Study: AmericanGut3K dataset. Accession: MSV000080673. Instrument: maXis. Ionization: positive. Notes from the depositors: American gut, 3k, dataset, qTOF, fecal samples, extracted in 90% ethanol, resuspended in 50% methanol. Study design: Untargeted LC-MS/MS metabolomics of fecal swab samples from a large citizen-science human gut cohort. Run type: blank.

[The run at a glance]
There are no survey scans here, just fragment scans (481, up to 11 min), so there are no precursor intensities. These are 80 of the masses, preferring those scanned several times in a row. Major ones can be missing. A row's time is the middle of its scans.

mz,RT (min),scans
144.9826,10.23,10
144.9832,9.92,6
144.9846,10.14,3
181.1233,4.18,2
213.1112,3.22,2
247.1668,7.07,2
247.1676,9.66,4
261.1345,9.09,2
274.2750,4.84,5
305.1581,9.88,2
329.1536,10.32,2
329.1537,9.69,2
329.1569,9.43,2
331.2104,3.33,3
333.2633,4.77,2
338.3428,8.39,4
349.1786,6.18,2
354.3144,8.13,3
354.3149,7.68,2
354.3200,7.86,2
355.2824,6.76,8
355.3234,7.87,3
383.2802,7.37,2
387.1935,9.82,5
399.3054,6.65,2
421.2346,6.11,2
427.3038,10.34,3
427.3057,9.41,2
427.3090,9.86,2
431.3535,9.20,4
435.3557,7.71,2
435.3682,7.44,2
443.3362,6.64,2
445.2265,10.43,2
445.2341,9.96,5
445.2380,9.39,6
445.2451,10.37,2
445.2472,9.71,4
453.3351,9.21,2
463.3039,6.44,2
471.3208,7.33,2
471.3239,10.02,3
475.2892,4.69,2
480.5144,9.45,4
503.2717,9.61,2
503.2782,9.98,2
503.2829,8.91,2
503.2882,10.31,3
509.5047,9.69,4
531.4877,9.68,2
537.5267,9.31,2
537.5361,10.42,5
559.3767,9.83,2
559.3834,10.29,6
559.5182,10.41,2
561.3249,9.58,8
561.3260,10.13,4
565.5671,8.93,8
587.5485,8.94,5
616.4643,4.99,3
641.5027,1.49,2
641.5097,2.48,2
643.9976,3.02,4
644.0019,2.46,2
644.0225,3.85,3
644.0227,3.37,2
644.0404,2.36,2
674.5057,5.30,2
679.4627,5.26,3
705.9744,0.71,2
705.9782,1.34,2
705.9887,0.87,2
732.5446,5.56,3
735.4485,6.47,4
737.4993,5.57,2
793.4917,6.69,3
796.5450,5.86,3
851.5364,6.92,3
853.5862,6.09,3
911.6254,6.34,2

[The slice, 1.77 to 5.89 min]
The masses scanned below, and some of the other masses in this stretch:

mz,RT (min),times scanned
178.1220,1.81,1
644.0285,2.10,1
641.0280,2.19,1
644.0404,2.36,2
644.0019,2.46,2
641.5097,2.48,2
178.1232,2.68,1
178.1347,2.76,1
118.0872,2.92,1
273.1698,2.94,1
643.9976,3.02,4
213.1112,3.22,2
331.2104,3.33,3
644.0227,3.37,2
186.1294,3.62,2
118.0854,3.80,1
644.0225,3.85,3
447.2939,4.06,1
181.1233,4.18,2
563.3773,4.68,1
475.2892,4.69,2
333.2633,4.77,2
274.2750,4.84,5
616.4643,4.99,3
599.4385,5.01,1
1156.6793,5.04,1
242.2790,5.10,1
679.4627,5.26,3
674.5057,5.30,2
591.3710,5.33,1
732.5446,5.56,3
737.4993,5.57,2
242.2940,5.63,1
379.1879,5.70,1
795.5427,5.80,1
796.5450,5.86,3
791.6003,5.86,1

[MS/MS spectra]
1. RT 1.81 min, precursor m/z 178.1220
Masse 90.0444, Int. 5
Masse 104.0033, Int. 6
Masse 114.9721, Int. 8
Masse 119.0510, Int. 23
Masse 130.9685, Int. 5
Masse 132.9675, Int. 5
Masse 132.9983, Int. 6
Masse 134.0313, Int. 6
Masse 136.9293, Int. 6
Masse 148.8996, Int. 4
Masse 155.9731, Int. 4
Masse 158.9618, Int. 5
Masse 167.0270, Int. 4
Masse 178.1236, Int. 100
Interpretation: The ion is C11H16NO+. A better scan would help confirm this.

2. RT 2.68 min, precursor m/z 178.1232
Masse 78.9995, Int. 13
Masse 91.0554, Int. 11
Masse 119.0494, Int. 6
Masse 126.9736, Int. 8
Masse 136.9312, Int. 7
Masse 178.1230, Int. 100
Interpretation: Ion formula probably C11H16NO+.

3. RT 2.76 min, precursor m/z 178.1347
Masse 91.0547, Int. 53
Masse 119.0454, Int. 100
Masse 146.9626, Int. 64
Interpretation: Ion formula probably C10H16N3+. A better scan would help confirm this.

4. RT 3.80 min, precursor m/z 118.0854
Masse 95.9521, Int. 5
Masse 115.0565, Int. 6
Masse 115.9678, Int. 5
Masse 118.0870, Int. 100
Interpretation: Ion formula probably C5H12NO2+. A better scan would help confirm this.

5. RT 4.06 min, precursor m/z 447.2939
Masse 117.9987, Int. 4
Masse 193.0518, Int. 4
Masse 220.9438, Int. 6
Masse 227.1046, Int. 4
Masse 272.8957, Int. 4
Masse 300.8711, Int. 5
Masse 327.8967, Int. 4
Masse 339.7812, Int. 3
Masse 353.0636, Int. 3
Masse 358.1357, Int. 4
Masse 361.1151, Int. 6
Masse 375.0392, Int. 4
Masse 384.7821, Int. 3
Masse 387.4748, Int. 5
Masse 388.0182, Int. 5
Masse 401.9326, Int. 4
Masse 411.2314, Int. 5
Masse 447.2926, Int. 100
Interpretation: Ion formula probably C21H44NaO8+. This ion alone may not settle the call.

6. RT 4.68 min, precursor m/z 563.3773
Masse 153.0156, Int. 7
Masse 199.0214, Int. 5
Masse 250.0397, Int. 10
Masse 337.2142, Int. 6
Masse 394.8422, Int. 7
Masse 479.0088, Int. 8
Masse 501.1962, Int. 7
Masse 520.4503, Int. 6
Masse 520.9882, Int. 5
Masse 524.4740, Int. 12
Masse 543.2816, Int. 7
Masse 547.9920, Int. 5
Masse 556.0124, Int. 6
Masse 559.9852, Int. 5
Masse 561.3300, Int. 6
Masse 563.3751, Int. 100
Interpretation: Ion formula probably C27H56NaO10+. This ion alone may not settle the call.

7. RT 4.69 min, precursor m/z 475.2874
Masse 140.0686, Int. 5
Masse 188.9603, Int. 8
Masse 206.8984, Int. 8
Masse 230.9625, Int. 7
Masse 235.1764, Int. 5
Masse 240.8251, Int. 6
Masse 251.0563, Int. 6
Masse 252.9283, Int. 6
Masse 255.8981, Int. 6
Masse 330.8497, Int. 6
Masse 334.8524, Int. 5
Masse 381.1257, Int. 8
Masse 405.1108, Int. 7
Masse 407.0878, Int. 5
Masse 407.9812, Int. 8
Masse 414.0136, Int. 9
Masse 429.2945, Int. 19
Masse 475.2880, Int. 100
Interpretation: Ion formula probably C28H43O4S+. A better scan would help confirm this.

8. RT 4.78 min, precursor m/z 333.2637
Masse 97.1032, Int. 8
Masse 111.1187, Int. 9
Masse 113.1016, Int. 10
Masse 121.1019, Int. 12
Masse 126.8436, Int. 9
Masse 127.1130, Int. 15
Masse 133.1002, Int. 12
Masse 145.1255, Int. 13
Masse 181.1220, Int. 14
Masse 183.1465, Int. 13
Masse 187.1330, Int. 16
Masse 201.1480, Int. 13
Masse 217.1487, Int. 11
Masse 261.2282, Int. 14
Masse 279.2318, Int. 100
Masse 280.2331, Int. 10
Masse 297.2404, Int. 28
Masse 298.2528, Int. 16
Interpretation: Likely formula C18H36O5 ([M+H]+, ion C18H37O5+). Estimated probability 0.78. Class: Fatty Acyls.
Possible structures for C18H36O5 [M+H]+ (probability):
  Isophloionolic acid, O=C(O)CCCCCCCC(O)C(O)CCCCCCCCO, p=0.05
  9,10,12-trihydroxyoctadecanoic acid, CCCCCCC(O)CC(O)C(O)CCCCCCCC(=O)O, p=0.05
  9,10,13-trihydroxystearic acid, CCCCCC(O)CCC(O)C(O)CCCCCCCC(=O)O, p=0.03
  none of these, p=0.87
Fragment ions:
  297.2404 C18H33O3+
  279.2318 C18H31O2+
  201.1480 C11H21O3+
  187.1330 C10H19O3+
  181.1220 C11H17O2+
  133.1002 C10H13+
  121.1019 C9H13+

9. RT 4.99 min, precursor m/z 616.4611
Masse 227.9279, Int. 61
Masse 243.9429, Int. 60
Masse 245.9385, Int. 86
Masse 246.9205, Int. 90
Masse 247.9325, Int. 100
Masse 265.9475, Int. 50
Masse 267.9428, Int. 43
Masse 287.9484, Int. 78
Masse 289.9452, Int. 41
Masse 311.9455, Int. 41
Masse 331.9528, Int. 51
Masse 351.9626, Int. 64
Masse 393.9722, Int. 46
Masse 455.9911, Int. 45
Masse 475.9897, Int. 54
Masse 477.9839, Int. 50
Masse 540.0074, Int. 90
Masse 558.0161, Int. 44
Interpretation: Ion formula probably C30H66NO11+. A better scan would help confirm this. Much of the strong signal is not assigned to this ion.

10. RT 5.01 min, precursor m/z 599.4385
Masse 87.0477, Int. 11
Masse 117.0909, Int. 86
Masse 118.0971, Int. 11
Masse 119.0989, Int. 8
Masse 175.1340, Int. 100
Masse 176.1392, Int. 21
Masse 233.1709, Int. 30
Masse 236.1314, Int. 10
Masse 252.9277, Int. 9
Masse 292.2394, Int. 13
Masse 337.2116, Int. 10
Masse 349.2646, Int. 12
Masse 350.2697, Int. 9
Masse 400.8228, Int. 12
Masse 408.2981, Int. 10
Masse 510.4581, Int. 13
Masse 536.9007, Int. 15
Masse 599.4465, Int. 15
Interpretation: Ion formula probably C30H63O11+.

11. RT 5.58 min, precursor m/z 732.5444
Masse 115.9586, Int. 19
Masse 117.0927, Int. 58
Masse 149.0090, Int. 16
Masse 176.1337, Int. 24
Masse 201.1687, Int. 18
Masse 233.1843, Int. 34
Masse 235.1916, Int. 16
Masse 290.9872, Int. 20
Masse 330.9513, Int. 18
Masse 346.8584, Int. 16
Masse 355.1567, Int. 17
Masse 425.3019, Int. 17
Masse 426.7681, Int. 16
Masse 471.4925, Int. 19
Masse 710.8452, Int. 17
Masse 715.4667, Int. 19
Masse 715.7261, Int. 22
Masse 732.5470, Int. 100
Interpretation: Ion formula probably C36H78NO13+. A better scan would help confirm this. Much of the strong signal is not assigned to this ion.

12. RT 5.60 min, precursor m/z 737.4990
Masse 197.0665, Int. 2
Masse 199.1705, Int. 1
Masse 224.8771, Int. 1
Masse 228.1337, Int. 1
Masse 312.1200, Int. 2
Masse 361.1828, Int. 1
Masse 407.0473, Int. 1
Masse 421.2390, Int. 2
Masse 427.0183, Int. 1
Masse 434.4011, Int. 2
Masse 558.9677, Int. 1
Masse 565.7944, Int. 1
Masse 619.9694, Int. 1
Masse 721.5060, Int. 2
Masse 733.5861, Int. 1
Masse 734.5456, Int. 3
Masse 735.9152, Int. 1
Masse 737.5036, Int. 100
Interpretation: Ion formula probably C36H74NaO13+. This ion alone may not settle the call.

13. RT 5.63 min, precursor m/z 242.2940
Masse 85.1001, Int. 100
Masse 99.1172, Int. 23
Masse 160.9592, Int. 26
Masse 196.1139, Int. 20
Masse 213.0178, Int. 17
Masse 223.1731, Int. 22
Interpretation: No formula scored well. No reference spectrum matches.

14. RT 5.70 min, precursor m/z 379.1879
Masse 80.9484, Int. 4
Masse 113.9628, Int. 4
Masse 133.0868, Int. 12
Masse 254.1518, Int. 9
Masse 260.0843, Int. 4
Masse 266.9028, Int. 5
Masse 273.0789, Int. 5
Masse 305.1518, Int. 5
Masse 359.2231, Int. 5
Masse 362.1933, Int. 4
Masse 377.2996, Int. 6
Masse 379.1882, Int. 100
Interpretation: Ion formula probably C22H28NaO4+. A better scan would help confirm this.

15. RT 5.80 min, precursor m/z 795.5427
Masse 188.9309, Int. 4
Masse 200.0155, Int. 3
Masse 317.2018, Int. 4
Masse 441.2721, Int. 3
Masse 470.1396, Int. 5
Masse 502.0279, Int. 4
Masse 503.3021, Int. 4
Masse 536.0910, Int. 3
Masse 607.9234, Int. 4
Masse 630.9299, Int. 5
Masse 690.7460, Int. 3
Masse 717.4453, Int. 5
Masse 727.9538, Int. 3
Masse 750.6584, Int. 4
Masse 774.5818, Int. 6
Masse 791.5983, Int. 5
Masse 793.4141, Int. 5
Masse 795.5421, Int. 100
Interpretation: Ion formula probably C39H80NaO14+. This ion alone may not settle the call.

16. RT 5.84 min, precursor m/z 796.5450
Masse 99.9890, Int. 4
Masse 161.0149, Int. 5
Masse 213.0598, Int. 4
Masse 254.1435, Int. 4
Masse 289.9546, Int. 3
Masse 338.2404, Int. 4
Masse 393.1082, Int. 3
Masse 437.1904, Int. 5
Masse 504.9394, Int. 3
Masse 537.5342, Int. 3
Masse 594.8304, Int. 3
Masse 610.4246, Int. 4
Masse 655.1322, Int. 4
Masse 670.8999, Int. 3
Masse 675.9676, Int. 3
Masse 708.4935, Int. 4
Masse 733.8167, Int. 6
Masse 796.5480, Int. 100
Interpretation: Ion formula probably C42H80NNaO9P+. This ion alone may not settle the call.

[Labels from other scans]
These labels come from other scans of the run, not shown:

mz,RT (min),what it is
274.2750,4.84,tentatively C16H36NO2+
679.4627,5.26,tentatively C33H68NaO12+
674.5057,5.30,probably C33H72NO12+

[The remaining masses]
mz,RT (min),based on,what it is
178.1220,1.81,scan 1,probably C11H16NO+
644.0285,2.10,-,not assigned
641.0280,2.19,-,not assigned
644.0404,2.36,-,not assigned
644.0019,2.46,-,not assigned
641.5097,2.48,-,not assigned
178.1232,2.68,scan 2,tentatively C11H16NO+
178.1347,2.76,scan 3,tentatively C10H16N3+
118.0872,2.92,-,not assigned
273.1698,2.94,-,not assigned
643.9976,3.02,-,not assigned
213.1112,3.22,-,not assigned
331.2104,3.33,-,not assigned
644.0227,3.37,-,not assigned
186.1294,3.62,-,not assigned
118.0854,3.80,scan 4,tentatively C5H12NO2+
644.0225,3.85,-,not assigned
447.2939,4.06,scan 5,tentatively C21H44NaO8+
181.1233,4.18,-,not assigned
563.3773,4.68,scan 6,tentatively C27H56NaO10+
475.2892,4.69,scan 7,tentatively C28H43O4S+
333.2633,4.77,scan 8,probably C18H36O5 [M+H]+
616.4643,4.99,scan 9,tentatively C30H66NO11+ (the spectrum may be mixed)
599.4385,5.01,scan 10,tentatively C30H63O11+
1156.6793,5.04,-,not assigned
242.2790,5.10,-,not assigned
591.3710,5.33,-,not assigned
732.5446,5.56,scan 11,tentatively C36H78NO13+ (the spectrum may be mixed)
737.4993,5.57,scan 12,tentatively C36H74NaO13+
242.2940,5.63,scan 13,not assigned
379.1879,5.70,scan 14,tentatively C22H28NaO4+
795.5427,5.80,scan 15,tentatively C39H80NaO14+
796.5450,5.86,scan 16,tentatively C42H80NNaO9P+
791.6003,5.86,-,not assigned